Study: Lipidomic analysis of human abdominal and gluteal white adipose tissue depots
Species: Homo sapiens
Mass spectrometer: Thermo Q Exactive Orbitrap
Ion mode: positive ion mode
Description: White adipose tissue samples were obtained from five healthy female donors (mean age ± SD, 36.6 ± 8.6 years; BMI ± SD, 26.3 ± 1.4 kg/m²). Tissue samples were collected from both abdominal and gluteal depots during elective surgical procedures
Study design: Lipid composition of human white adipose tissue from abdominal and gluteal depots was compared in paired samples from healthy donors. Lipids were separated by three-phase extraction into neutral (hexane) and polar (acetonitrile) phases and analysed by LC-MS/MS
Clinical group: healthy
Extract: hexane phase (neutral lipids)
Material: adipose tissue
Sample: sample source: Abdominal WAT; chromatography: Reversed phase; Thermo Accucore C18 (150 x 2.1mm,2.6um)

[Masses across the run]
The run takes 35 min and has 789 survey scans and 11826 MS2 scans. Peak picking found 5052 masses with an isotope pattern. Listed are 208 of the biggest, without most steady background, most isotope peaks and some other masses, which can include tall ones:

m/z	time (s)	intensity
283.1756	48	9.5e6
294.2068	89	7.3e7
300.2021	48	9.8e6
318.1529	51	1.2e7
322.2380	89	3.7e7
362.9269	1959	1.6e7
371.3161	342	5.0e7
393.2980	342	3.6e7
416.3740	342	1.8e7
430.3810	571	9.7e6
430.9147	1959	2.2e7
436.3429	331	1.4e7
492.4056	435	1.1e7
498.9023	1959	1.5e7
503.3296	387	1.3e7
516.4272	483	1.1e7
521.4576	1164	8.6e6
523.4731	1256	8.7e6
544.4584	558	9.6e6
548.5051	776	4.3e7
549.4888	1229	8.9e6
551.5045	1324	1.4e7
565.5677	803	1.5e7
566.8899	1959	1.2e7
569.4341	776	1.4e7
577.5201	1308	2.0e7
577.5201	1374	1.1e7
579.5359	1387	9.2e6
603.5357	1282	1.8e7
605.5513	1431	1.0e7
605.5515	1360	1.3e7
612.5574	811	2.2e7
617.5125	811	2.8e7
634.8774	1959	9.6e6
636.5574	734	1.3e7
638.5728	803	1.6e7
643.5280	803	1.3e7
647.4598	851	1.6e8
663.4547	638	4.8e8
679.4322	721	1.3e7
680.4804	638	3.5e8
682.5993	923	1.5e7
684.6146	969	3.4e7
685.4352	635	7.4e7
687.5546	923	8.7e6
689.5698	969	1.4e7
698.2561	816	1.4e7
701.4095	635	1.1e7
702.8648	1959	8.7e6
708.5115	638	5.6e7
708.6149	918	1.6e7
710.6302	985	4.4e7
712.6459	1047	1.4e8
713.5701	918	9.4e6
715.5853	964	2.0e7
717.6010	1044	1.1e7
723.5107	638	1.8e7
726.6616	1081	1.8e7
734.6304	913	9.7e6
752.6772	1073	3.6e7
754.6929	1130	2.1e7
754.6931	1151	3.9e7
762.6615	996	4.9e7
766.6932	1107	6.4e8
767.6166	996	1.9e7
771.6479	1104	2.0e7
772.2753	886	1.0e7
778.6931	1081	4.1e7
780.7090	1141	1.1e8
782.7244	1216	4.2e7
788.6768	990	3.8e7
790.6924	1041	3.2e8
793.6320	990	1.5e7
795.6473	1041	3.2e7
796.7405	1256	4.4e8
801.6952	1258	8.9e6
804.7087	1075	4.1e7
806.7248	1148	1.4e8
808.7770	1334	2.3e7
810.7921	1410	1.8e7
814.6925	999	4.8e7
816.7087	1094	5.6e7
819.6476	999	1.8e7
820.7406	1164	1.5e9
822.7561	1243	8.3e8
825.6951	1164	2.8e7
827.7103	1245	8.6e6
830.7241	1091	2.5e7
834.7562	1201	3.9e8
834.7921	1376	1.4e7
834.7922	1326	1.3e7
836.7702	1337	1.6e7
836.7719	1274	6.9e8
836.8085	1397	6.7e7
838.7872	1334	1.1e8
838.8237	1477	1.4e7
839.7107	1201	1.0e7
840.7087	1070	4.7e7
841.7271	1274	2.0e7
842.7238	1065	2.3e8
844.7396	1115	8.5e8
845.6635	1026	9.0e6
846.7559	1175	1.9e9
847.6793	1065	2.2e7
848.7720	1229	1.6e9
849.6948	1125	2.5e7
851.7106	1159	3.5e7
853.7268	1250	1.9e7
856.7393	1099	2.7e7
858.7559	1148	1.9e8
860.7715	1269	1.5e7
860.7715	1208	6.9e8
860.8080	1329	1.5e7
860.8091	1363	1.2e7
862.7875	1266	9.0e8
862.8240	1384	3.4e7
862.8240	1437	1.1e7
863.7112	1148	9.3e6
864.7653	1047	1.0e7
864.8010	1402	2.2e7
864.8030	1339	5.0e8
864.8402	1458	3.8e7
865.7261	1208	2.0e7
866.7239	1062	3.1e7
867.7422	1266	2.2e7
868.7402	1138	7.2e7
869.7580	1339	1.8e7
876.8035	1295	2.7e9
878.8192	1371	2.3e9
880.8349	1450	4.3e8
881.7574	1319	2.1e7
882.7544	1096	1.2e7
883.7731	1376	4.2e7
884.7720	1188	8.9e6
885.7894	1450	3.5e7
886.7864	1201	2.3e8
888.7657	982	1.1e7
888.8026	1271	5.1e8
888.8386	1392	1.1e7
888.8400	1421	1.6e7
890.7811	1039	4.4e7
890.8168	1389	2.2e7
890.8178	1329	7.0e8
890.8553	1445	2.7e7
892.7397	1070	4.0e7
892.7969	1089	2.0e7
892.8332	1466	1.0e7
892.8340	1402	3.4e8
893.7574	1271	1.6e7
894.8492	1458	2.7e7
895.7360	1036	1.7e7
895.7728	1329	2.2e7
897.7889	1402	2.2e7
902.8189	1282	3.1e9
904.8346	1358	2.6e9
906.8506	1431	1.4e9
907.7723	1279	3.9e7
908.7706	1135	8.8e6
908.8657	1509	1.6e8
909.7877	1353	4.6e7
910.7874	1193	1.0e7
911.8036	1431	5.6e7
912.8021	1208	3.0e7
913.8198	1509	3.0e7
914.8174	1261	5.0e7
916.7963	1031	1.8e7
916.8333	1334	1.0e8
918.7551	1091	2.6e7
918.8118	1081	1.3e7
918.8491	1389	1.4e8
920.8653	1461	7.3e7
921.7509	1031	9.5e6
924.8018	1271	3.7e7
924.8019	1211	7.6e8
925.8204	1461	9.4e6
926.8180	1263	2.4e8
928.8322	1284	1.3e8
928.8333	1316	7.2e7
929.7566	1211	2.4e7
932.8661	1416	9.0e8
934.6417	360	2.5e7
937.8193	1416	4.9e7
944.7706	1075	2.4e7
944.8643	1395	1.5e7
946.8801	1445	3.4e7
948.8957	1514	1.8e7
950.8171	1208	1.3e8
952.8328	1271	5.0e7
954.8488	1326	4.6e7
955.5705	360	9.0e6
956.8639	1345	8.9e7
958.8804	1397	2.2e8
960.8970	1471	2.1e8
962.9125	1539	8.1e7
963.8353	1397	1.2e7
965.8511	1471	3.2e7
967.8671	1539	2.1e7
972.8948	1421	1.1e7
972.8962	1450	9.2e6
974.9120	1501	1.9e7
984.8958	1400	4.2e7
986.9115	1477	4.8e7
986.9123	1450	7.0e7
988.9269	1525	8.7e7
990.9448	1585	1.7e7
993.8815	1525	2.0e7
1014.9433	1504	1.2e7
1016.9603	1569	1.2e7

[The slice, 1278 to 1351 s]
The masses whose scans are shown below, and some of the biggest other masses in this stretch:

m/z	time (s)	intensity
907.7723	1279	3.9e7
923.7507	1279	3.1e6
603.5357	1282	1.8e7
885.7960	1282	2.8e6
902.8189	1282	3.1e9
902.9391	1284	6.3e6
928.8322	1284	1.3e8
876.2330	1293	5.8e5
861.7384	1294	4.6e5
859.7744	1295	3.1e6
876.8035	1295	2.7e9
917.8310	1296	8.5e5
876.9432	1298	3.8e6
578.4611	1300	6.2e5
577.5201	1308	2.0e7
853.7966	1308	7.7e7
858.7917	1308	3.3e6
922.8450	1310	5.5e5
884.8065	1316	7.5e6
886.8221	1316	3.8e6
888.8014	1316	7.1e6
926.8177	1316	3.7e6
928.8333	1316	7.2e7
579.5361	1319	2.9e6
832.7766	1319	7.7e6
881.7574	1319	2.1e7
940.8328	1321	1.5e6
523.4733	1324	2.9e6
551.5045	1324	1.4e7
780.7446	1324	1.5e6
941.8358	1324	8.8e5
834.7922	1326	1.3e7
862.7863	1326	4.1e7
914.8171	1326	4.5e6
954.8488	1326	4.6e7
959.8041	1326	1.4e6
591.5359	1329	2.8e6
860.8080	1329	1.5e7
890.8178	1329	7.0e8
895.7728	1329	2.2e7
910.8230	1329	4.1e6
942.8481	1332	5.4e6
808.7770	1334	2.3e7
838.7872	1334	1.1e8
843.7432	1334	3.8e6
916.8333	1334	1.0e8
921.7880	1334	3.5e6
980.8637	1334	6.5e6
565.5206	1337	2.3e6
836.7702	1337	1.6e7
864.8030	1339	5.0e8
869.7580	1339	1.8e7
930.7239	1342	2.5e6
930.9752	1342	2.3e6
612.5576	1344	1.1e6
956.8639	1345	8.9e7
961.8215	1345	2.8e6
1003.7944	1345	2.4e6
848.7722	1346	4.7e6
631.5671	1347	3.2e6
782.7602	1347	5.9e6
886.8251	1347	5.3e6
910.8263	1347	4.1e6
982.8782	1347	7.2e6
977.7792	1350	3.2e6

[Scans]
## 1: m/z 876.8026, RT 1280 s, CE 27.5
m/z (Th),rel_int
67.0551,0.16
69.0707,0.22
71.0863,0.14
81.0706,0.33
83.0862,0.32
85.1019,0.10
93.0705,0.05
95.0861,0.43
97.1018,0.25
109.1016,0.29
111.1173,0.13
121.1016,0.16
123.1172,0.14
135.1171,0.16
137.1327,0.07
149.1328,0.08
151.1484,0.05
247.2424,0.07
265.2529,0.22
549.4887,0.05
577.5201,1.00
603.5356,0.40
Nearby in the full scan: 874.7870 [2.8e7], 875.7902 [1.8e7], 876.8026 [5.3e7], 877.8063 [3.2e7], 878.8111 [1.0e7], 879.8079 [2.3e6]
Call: Level 3: TG 52:2 | C55H102O6 | [M+NH4]+.
Fragment ions:
67.0551 C5H7+
69.0707 C5H9+
71.0863 C5H11+
81.0706 C6H9+
83.0862 C6H11+
85.1019 C6H13+
93.0705 C7H9+
95.0861 C7H11+
97.1018 C7H13+
109.1016 C8H13+
111.1173 C8H15+
151.1484 C11H19+
247.2424 C18H31+
265.2529 C18H33O+
549.4887 C35H65O4+
577.5201 C37H69O4+
603.5356 C39H71O4+

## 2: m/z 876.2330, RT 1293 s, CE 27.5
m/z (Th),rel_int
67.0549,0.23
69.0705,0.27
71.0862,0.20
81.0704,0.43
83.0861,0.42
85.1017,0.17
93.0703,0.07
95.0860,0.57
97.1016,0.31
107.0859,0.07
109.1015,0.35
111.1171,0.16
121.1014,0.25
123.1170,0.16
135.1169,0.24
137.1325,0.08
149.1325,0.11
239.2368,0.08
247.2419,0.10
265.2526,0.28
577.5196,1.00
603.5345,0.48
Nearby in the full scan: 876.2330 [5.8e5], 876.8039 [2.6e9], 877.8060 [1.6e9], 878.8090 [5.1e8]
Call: Fragments with one fitting formula: 111.1171 C8H15+, 109.1015 C8H13+, 107.0859 C8H11+, 97.1016 C7H13+, 95.0860 C7H11+, 93.0703 C7H9+, 85.1017 C6H13+, 83.0861 C6H11+, 81.0704 C6H9+, 71.0862 C5H11+, 69.0705 C5H9+, 67.0549 C5H7+. Formula: undetermined. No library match. The spectrum may be mixed.

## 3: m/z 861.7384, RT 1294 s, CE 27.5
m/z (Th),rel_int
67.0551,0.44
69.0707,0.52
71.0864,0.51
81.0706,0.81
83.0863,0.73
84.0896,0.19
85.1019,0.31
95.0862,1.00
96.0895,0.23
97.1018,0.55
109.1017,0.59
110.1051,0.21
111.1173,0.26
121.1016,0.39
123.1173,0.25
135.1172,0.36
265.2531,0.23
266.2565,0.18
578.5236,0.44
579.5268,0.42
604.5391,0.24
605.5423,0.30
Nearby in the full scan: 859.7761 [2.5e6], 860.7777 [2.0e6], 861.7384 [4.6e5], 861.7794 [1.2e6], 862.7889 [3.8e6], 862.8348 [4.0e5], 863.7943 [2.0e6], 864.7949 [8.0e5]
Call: Fragments with one fitting formula: 111.1173 C8H15+, 109.1017 C8H13+, 97.1018 C7H13+, 95.0862 C7H11+, 85.1019 C6H13+, 83.0863 C6H11+, 81.0706 C6H9+, 71.0864 C5H11+, 69.0707 C5H9+, 67.0551 C5H7+. Formula: undetermined. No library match. The spectrum may be mixed.

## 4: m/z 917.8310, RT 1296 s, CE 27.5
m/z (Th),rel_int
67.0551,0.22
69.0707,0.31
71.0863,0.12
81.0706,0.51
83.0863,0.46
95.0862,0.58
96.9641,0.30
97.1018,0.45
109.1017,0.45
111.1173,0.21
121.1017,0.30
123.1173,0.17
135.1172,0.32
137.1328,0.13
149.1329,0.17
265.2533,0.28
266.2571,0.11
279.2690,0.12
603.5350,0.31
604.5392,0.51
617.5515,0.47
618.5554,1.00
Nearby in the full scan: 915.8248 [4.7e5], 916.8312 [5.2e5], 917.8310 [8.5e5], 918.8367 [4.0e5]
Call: Composition C57H109N2O6+; not identified further. This ion alone may not settle the call. (p = 0.96).
Fragment ions:
67.0551 C5H7+
69.0707 C5H9+
71.0863 C5H11+
81.0706 C6H9+
83.0863 C6H11+
95.0862 C7H11+
97.1018 C7H13+
109.1017 C8H13+
111.1173 C8H15+
265.2533 C18H33O+
279.2690 C19H35O+
603.5350 C34H71N2O6+

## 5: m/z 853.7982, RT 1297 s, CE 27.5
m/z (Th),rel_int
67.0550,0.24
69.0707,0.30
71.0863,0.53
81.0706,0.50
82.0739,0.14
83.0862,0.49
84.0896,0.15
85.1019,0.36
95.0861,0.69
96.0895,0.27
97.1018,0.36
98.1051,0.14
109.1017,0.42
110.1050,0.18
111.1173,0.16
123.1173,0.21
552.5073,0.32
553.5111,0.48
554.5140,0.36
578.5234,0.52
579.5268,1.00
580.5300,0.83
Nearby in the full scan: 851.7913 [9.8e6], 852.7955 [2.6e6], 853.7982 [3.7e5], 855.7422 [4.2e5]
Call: Composition C52H105N2O6+; not identified further. This ion alone may not settle the call. (p = 0.97).
Fragment ions:
67.0550 C5H7+
69.0707 C5H9+
71.0863 C5H11+
81.0706 C6H9+
83.0862 C6H11+
85.1019 C6H13+
95.0861 C7H11+
97.1018 C7H13+
109.1017 C8H13+
111.1173 C8H15+

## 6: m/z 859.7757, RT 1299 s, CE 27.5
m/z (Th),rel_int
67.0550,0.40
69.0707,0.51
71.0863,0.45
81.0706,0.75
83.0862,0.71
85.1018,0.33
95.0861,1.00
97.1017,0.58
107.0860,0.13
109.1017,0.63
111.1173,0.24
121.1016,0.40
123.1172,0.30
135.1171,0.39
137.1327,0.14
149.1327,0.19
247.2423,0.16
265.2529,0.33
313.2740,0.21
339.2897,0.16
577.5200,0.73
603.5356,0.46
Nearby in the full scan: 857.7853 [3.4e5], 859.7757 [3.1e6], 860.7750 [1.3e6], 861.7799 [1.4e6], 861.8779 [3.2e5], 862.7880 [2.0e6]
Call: This mass peaks at the same time as that of scan 1, and the two masses fit one molecule, C55H102O6, as [M+NH4]+ there and [M+H]+ here. The ion is then C55H103O6+.
Fragment ions:
67.0550 C5H7+
69.0707 C5H9+
71.0863 C5H11+
81.0706 C6H9+
83.0862 C6H11+
85.1018 C6H13+
95.0861 C7H11+
97.1017 C7H13+
107.0860 C8H11+
109.1017 C8H13+
111.1173 C8H15+
247.2423 C18H31+
577.5200 C37H69O4+
603.5356 C39H71O4+

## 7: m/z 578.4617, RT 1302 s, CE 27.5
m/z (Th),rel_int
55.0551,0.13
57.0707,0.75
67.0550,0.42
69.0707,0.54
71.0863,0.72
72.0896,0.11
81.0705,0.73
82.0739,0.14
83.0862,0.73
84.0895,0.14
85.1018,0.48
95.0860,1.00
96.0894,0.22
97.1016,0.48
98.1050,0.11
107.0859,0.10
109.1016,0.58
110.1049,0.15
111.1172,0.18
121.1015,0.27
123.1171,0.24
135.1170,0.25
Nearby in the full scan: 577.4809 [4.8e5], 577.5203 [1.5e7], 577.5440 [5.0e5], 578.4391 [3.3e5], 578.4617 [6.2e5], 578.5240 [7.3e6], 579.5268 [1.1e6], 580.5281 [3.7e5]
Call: Fragments with one fitting formula: 111.1172 C8H15+, 109.1016 C8H13+, 107.0859 C8H11+, 97.1016 C7H13+, 95.0860 C7H11+, 85.1018 C6H13+, 83.0862 C6H11+, 81.0705 C6H9+, 71.0863 C5H11+, 69.0707 C5H9+, 67.0550 C5H7+, 57.0707 C4H9+, 55.0551 C4H7+. Formula candidates: C31H64NO8+ 0.16. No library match. The spectrum may be mixed.

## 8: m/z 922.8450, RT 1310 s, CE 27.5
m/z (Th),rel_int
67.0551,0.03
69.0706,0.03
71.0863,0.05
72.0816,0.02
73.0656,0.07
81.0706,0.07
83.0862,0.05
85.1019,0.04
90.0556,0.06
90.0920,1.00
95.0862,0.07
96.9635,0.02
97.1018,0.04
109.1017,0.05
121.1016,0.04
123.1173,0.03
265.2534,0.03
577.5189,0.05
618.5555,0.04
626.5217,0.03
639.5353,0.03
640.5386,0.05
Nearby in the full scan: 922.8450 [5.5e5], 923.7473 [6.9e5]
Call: Fragments with one fitting formula: 95.0862 C7H11+, 90.0920 C4H12NO+, 90.0556 C3H8NO2+, 83.0862 C6H11+, 81.0706 C6H9+, 73.0656 C4H9O+, 71.0863 C5H11+. Formula: undetermined. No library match.

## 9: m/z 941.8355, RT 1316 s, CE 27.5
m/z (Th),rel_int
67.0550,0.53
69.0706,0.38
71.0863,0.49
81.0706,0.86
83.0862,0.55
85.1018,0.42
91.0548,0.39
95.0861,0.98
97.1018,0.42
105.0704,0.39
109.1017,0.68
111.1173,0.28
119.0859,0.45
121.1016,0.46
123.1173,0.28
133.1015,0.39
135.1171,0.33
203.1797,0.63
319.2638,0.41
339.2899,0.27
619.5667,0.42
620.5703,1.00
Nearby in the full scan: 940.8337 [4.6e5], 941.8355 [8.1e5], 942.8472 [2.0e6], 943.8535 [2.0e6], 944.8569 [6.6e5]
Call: Composition C60H110NO6+; not identified further. The selected precursor is its M+1 isotope peak. (p = 0.97)

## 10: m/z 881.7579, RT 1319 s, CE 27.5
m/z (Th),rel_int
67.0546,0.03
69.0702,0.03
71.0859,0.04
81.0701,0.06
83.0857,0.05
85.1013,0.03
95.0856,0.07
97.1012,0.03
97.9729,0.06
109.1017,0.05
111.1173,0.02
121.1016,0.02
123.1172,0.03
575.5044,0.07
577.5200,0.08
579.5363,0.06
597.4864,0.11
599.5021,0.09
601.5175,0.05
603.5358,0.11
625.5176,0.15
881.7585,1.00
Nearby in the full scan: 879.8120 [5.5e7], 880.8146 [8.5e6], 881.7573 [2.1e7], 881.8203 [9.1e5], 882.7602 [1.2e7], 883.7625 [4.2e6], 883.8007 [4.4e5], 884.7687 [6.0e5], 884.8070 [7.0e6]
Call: Ion C55H102NaO6+, likely [M+Na]+ of C55H102O6; structure open. (p = 0.94).
Fragment ions:
67.0546 C5H7+
69.0702 C5H9+
71.0859 C5H11+
81.0701 C6H9+
83.0857 C6H11+
85.1013 C6H13+
95.0856 C7H11+
97.1012 C7H13+
109.1017 C8H13+
111.1173 C8H15+
597.4864 C37H66NaO4+
599.5021 C37H68NaO4+
601.5175 C37H70NaO4+
625.5176 C39H70NaO4+
881.7585 C55H102NaO6+ precursor

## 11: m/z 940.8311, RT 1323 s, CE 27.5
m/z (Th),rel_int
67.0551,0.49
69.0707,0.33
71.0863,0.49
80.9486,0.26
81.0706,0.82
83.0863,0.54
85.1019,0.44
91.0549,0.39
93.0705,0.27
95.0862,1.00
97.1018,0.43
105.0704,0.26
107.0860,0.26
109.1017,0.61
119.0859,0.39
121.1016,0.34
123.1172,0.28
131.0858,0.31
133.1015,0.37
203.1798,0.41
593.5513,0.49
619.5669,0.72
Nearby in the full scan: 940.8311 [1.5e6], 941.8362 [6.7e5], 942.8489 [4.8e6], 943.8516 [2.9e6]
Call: Ion C60H110NO6+, likely [M+NH4]+ of C60H106O6; structure open. (p = 0.98).
Fragment ions:
67.0551 C5H7+
69.0707 C5H9+
71.0863 C5H11+
81.0706 C6H9+
83.0863 C6H11+
85.1019 C6H13+
91.0549 C7H7+
93.0705 C7H9+
95.0862 C7H11+
97.1018 C7H13+
105.0704 C8H9+
107.0860 C8H11+
109.1017 C8H13+
119.0859 C9H11+
131.0858 C10H11+
133.1015 C10H13+
203.1798 C15H23+
593.5513 C38H73O4+
619.5669 C40H75O4+

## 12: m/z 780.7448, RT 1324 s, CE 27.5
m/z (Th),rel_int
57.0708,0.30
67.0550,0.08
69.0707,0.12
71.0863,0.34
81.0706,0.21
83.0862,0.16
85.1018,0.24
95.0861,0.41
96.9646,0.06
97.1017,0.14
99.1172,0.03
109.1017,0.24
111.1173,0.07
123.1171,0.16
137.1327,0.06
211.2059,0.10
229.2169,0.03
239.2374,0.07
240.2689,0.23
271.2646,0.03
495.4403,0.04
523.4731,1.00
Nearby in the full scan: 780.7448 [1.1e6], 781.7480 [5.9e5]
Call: Composition C49H98NO5+; not identified further. (p = 0.94).
Fragment ions:
57.0708 C4H9+
67.0550 C5H7+
69.0707 C5H9+
71.0863 C5H11+
81.0706 C6H9+
83.0862 C6H11+
85.1018 C6H13+
95.0861 C7H11+
97.1017 C7H13+
109.1017 C8H13+
111.1173 C8H15+
211.2059 C14H27O+
239.2374 C16H31O+
240.2689 C16H34N+
523.4731 C33H63O4+

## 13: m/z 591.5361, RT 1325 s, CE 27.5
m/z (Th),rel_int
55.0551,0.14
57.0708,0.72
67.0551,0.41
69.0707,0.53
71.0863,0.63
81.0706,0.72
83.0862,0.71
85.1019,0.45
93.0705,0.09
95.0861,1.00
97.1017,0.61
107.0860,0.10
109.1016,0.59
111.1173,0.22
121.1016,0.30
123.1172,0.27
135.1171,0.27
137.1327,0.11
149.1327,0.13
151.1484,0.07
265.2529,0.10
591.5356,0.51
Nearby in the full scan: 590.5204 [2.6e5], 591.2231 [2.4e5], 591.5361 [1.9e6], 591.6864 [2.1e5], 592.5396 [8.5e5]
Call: Composition C38H71O4+; not identified further. (p = 1.00).
Fragment ions:
55.0551 C4H7+
57.0708 C4H9+
67.0551 C5H7+
69.0707 C5H9+
71.0863 C5H11+
81.0706 C6H9+
83.0862 C6H11+
85.1019 C6H13+
93.0705 C7H9+
95.0861 C7H11+
97.1017 C7H13+
107.0860 C8H11+
109.1016 C8H13+
111.1173 C8H15+
151.1484 C11H19+
591.5356 C38H71O4+ precursor

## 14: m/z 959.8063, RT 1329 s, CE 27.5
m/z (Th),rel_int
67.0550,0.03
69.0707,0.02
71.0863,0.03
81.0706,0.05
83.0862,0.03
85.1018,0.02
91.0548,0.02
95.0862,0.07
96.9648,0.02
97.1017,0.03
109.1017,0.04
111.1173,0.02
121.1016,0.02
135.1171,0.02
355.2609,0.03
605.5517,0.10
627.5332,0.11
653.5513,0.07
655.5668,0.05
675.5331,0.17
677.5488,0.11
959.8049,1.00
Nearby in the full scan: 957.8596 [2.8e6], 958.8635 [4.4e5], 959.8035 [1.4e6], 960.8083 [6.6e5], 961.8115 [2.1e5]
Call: Ion formula probably C61H108NaO6+.
Fragment ions:
67.0550 C5H7+
69.0707 C5H9+
71.0863 C5H11+
81.0706 C6H9+
83.0862 C6H11+
85.1018 C6H13+
91.0548 C7H7+
95.0862 C7H11+
97.1017 C7H13+
109.1017 C8H13+
111.1173 C8H15+
627.5332 C39H72NaO4+
675.5331 C43H72NaO4+
677.5488 C43H74NaO4+
959.8049 C61H108NaO6+ precursor

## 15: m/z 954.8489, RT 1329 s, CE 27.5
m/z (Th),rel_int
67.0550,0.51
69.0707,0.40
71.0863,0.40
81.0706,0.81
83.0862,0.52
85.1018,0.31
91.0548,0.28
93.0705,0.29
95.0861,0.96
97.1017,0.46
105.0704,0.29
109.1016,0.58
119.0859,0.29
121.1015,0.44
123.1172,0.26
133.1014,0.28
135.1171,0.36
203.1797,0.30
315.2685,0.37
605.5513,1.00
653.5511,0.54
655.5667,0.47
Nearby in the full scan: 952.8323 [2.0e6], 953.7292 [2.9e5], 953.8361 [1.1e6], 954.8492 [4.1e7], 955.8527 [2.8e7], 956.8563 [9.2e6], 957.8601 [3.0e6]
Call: Lipid: TG 58:5 (C61H108O6, [M+NH4]+). Sum composition; the individual chains are not resolved.
Fragment ions:
67.0550 C5H7+
69.0707 C5H9+
71.0863 C5H11+
81.0706 C6H9+
83.0862 C6H11+
85.1018 C6H13+
91.0548 C7H7+
93.0705 C7H9+
95.0861 C7H11+
97.1017 C7H13+
105.0704 C8H9+
109.1016 C8H13+
119.0859 C9H11+
133.1014 C10H13+
203.1797 C15H23+
605.5513 C39H73O4+

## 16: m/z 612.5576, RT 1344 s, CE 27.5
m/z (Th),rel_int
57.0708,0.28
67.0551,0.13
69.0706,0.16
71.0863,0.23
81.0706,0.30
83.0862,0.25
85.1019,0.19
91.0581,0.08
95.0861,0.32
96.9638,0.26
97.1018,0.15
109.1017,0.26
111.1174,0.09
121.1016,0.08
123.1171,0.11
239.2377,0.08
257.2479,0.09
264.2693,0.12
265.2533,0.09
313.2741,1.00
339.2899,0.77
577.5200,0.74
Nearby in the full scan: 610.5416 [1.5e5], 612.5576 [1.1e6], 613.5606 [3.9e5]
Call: Lipid: DG 16:0_18:1 (C37H70O5, [M+NH4]+).
Fragment ions:
57.0708 C4H9+
67.0551 C5H7+
69.0706 C5H9+
71.0863 C5H11+
81.0706 C6H9+
83.0862 C6H11+
85.1019 C6H13+
95.0861 C7H11+
97.1018 C7H13+
109.1017 C8H13+
111.1174 C8H15+
239.2377 C16H31O+
257.2479 C16H33O2+
264.2693 C18H34N+
265.2533 C18H33O+
339.2899 C21H39O3+
577.5200 C37H69O4+

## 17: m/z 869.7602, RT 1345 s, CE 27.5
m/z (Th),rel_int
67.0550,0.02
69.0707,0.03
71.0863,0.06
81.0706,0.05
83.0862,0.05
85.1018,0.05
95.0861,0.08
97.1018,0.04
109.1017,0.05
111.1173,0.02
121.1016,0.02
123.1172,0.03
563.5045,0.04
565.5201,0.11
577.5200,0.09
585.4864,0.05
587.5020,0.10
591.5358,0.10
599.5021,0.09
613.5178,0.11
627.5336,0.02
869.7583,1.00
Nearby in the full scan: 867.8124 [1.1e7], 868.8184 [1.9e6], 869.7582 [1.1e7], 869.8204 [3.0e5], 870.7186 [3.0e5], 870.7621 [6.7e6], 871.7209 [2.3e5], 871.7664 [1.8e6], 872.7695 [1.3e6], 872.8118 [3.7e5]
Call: Ion C54H102NaO6+, likely [M+Na]+ of C54H102O6; structure open. (p = 0.93). Class: Glycerolipids.
Fragment ions:
67.0550 C5H7+
69.0707 C5H9+
71.0863 C5H11+
81.0706 C6H9+
83.0862 C6H11+
85.1018 C6H13+
95.0861 C7H11+
97.1018 C7H13+
109.1017 C8H13+
111.1173 C8H15+
585.4864 C36H66NaO4+
587.5020 C36H68NaO4+
599.5021 C37H68NaO4+
613.5178 C38H70NaO4+
627.5336 C39H72NaO4+
869.7583 C54H102NaO6+ precursor

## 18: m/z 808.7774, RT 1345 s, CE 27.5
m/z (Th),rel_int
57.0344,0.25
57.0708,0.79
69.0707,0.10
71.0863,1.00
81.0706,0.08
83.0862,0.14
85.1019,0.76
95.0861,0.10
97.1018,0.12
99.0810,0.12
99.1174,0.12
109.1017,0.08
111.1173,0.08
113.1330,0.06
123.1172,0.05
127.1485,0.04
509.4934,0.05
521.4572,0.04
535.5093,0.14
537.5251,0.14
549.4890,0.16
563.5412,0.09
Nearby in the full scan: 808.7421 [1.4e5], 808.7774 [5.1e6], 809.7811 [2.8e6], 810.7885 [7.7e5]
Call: Ion C51H102NO5+, likely [M+NH4]+ of C51H98O5; structure open. (p = 0.98).
Fragment ions:
57.0344 C3H5O+
57.0708 C4H9+
69.0707 C5H9+
71.0863 C5H11+
81.0706 C6H9+
83.0862 C6H11+
85.1019 C6H13+
95.0861 C7H11+
97.1018 C7H13+
99.0810 C6H11O+
99.1174 C7H15+
109.1017 C8H13+
111.1173 C8H15+
113.1330 C8H17+
127.1485 C9H19+
535.5093 C35H67O3+
537.5251 C35H69O3+
563.5412 C37H71O3+

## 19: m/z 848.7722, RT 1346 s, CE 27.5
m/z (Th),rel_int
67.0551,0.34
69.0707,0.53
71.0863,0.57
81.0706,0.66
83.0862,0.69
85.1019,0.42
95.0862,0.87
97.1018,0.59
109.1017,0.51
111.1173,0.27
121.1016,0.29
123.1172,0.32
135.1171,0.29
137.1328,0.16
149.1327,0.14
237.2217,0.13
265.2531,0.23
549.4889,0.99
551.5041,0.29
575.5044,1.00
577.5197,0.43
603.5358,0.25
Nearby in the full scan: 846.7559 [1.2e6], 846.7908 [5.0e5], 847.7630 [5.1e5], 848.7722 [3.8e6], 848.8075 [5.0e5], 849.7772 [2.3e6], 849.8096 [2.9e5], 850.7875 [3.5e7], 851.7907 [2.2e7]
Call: Lipid: TG 50:2 (C53H98O6, [M+NH4]+).
Fragment ions:
67.0551 C5H7+
69.0707 C5H9+
71.0863 C5H11+
81.0706 C6H9+
83.0862 C6H11+
85.1019 C6H13+
95.0862 C7H11+
97.1018 C7H13+
109.1017 C8H13+
111.1173 C8H15+
237.2217 C16H29O+
265.2531 C18H33O+
549.4889 C35H65O4+
551.5041 C35H67O4+
575.5044 C37H67O4+
603.5358 C39H71O4+

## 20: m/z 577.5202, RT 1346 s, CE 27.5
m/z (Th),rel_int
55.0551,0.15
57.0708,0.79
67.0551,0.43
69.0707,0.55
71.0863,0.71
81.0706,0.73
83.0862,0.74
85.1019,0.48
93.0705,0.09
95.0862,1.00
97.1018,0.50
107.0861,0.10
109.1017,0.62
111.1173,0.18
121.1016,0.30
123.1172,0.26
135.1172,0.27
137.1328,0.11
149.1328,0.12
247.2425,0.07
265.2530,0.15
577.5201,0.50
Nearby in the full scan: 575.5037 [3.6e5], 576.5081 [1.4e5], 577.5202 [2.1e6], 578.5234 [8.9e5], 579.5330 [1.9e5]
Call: Composition C37H69O4+; not identified further. (p = 1.00).
Fragment ions:
55.0551 C4H7+
57.0708 C4H9+
67.0551 C5H7+
69.0707 C5H9+
71.0863 C5H11+
81.0706 C6H9+
83.0862 C6H11+
85.1019 C6H13+
93.0705 C7H9+
95.0862 C7H11+
97.1018 C7H13+
107.0861 C8H11+
109.1017 C8H13+
111.1173 C8H15+
247.2425 C18H31+
265.2530 C18H33O+
577.5201 C37H69O4+ precursor

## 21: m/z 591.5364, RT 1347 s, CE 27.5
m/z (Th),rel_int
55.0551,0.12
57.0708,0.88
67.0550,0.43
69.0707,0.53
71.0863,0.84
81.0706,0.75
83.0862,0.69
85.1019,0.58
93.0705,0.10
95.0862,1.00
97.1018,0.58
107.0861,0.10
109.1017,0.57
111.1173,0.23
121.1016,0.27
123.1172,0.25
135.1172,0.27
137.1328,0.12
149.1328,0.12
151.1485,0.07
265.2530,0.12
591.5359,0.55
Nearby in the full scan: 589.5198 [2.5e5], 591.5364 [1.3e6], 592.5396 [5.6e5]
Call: Ion C38H71O4+, likely [M+H-H2O]+ of C38H72O5; structure open. (p = 0.96). Class: Glycerolipids.
Fragment ions:
55.0551 C4H7+
57.0708 C4H9+
67.0550 C5H7+
69.0707 C5H9+
71.0863 C5H11+
81.0706 C6H9+
83.0862 C6H11+
85.1019 C6H13+
93.0705 C7H9+
95.0862 C7H11+
97.1018 C7H13+
107.0861 C8H11+
109.1017 C8H13+
111.1173 C8H15+
151.1485 C11H19+
265.2530 C18H33O+
591.5359 C38H71O4+ precursor

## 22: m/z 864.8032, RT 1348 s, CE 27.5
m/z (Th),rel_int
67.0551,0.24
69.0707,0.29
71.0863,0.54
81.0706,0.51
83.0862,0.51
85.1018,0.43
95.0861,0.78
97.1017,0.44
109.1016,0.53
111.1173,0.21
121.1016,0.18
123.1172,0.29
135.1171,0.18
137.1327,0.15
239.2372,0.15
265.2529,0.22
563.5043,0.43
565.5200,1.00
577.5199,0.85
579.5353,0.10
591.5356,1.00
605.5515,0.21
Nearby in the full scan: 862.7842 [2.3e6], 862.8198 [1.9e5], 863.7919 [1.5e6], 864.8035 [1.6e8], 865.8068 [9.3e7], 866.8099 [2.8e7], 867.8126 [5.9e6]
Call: Elutes with scan 17, and the two masses fit one molecule, C54H102O6, as [M+Na]+ there and [M+NH4]+ here. triacylglycerol; TG 51:1; C54H102O6; [M+NH4]+.
Fragment ions:
67.0551 C5H7+
69.0707 C5H9+
71.0863 C5H11+
81.0706 C6H9+
83.0862 C6H11+
85.1018 C6H13+
95.0861 C7H11+
97.1017 C7H13+
109.1016 C8H13+
111.1173 C8H15+
239.2372 C16H31O+
563.5043 C36H67O4+
565.5200 C36H69O4+
577.5199 C37H69O4+
591.5356 C38H71O4+
605.5515 C39H73O4+

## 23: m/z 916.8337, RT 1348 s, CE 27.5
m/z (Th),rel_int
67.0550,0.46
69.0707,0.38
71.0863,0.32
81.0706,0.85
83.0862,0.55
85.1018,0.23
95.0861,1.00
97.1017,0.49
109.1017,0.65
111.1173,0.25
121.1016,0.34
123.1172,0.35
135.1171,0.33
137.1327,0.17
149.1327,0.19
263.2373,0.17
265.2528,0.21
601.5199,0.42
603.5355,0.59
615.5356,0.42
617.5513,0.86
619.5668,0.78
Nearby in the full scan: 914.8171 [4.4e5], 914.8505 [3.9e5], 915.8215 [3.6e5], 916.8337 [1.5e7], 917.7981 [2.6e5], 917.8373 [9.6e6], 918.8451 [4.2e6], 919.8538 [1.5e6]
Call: Lipid: TG 55:3 (C58H106O6, [M+NH4]+).
Fragment ions:
67.0550 C5H7+
69.0707 C5H9+
71.0863 C5H11+
81.0706 C6H9+
83.0862 C6H11+
85.1018 C6H13+
95.0861 C7H11+
97.1017 C7H13+
109.1017 C8H13+
111.1173 C8H15+
263.2373 C18H31O+
601.5199 C39H69O4+
603.5355 C39H71O4+
615.5356 C40H71O4+
617.5513 C40H73O4+
619.5668 C40H75O4+

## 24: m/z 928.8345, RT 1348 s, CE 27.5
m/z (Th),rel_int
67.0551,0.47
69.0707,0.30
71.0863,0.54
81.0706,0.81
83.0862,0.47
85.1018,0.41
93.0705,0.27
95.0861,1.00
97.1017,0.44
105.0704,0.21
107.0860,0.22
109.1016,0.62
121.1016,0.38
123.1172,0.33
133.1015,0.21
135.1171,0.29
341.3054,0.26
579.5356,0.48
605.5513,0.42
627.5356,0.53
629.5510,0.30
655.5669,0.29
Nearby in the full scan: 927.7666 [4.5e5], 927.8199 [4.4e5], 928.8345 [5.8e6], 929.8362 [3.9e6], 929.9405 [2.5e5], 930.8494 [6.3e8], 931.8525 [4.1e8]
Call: Lipid: TG 56:4 (C59H106O6, [M+NH4]+).
Fragment ions:
67.0551 C5H7+
69.0707 C5H9+
71.0863 C5H11+
81.0706 C6H9+
83.0862 C6H11+
85.1018 C6H13+
93.0705 C7H9+
95.0861 C7H11+
97.1017 C7H13+
105.0704 C8H9+
107.0860 C8H11+
109.1016 C8H13+
133.1015 C10H13+
579.5356 C37H71O4+
605.5513 C39H73O4+
627.5356 C41H71O4+
655.5669 C43H75O4+

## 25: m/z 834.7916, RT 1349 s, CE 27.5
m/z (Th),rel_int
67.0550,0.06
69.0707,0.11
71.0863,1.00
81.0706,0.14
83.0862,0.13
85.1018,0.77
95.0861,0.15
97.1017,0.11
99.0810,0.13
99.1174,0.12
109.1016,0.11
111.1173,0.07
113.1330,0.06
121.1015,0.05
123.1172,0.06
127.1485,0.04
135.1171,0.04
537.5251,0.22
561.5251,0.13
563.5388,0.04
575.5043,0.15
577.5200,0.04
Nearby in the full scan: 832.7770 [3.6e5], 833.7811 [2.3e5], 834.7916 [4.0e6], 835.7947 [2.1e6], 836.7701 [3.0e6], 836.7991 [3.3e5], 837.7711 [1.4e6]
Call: Ion C53H104NO5+, likely [M+NH4]+ of C53H100O5; structure open. (p = 0.98).
Fragment ions:
67.0550 C5H7+
69.0707 C5H9+
71.0863 C5H11+
81.0706 C6H9+
83.0862 C6H11+
85.1018 C6H13+
95.0861 C7H11+
97.1017 C7H13+
99.0810 C6H11O+
99.1174 C7H15+
109.1016 C8H13+
111.1173 C8H15+
113.1330 C8H17+
537.5251 C35H69O3+
561.5251 C37H69O3+
577.5200 C37H69O4+

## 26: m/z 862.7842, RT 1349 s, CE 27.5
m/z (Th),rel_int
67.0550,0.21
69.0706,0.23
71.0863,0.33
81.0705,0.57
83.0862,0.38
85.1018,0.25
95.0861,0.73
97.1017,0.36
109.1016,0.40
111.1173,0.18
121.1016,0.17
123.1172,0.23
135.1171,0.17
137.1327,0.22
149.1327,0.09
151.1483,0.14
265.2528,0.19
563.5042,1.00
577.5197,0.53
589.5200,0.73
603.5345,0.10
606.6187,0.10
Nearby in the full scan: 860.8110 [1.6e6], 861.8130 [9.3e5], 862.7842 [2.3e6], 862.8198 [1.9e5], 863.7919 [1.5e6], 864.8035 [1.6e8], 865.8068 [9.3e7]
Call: Lipid: TG 51:2 (C54H100O6, [M+NH4]+).
Fragment ions:
67.0550 C5H7+
69.0706 C5H9+
71.0863 C5H11+
81.0705 C6H9+
83.0862 C6H11+
85.1018 C6H13+
95.0861 C7H11+
97.1017 C7H13+
109.1016 C8H13+
111.1173 C8H15+
151.1483 C11H19+
563.5042 C36H67O4+
589.5200 C38H69O4+

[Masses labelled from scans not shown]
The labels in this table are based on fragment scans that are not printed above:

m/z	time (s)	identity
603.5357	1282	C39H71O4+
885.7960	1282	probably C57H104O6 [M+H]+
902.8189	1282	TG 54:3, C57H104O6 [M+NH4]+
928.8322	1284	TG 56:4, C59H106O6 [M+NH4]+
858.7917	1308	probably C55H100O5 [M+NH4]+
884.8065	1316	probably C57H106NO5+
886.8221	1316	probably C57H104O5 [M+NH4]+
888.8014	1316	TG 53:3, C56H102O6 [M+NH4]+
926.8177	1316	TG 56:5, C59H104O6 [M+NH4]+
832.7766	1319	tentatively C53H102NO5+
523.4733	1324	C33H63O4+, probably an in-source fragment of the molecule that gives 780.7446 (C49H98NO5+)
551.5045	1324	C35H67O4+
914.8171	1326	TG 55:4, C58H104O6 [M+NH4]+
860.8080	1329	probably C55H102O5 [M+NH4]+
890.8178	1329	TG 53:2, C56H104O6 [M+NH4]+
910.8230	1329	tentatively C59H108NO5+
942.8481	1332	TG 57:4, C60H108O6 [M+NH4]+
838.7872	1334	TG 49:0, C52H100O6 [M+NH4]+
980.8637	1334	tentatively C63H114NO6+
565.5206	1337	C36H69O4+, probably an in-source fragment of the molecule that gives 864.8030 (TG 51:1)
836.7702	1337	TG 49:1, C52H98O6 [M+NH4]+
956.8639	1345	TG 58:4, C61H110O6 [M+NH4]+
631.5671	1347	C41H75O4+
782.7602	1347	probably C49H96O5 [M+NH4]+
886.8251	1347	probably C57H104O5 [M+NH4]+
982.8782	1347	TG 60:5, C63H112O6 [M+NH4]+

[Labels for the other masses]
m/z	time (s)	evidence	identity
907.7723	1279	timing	probably [M+Na]+ of the molecule that gives 902.8189 (TG 54:3)
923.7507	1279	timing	probably [M+K]+ of the molecule that gives 902.8189 (TG 54:3)
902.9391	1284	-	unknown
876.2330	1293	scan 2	unknown
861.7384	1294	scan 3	unknown
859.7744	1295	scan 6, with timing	probably [M+H]+ of the molecule that gives 876.8035 (TG 52:2)
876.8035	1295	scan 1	TG 52:2, C55H102O6 [M+NH4]+
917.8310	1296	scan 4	probably C57H109N2O6+
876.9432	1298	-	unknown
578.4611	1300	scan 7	unknown
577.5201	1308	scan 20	C37H69O4+
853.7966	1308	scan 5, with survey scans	probably an isotope peak of 850.7878, and not the ion that its scan alone suggests
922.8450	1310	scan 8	unknown
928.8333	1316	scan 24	TG 56:4, C59H106O6 [M+NH4]+
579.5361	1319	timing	probably an in-source fragment of the molecule that gives 928.8333 (TG 56:4)
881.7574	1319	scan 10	probably C55H102O6 [M+Na]+
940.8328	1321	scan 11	probably C60H106O6 [M+NH4]+
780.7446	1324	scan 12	C49H98NO5+
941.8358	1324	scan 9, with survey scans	probably an isotope peak of 940.8328
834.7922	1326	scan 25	probably C53H100O5 [M+NH4]+
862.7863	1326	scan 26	TG 51:2, C54H100O6 [M+NH4]+
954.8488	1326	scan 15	TG 58:5, C61H108O6 [M+NH4]+
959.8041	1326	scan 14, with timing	probably [M+Na]+ of the molecule that gives 954.8488 (TG 58:5)
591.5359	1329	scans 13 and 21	probably C38H72O5 [M+H-H2O]+
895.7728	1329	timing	probably [M+Na]+ of the molecule that gives 890.8178 (TG 53:2)
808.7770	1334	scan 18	probably C51H98O5 [M+NH4]+
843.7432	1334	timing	probably [M+Na]+ of the molecule that gives 838.7872 (TG 49:0)
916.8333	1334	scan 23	TG 55:3, C58H106O6 [M+NH4]+
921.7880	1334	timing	probably [M+Na]+ of the molecule that gives 916.8333 (TG 55:3)
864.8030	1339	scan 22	TG 51:1, C54H102O6 [M+NH4]+
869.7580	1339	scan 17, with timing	probably [M+Na]+ of the molecule that gives 864.8030 (TG 51:1)
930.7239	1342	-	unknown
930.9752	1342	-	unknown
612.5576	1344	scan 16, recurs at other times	DG 16:0_18:1, C37H70O5 [M+NH4]+ (perhaps background, or a peak's tail)
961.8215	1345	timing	probably [M+Na]+ of the molecule that gives 956.8639 (TG 58:4)
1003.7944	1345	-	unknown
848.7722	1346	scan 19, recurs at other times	TG 50:2, C53H98O6 [M+NH4]+ (perhaps background, or a peak's tail)
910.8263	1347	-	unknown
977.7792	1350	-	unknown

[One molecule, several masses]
- At 1282 s, 3 masses probably come from one molecule, TG 54:3 (C57H104O6): 902.8189 [M+NH4]+, 907.7723 [M+Na]+ and 923.7507 [M+K]+.
- At 1295 s, 2 masses probably come from one molecule, TG 52:2 (C55H102O6): 876.8035 [M+NH4]+ and 859.7744 [M+H]+.
- At 1316 s, 2 masses probably come from one molecule, TG 56:4 (C59H106O6): 928.8333 [M+NH4]+ and 579.5361 fragment.
- At 1326 s, 2 masses probably come from one molecule, TG 58:5 (C61H108O6): 954.8488 [M+NH4]+ and 959.8041 [M+Na]+.
- At 1329 s, 2 masses probably come from one molecule, TG 53:2 (C56H104O6): 890.8178 [M+NH4]+ and 895.7728 [M+Na]+.
- At 1334 s, 2 masses probably come from one molecule, TG 55:3 (C58H106O6): 916.8333 [M+NH4]+ and 921.7880 [M+Na]+.
- At 1334 s, 2 masses probably come from one molecule, TG 49:0 (C52H100O6): 838.7872 [M+NH4]+ and 843.7432 [M+Na]+.
- At 1339 s, 3 masses probably come from one molecule, TG 51:1 (C54H102O6): 864.8030 [M+NH4]+, 869.7580 [M+Na]+ and 565.5206 fragment.
- At 1345 s, 2 masses probably come from one molecule, TG 58:4 (C61H110O6): 956.8639 [M+NH4]+ and 961.8215 [M+Na]+.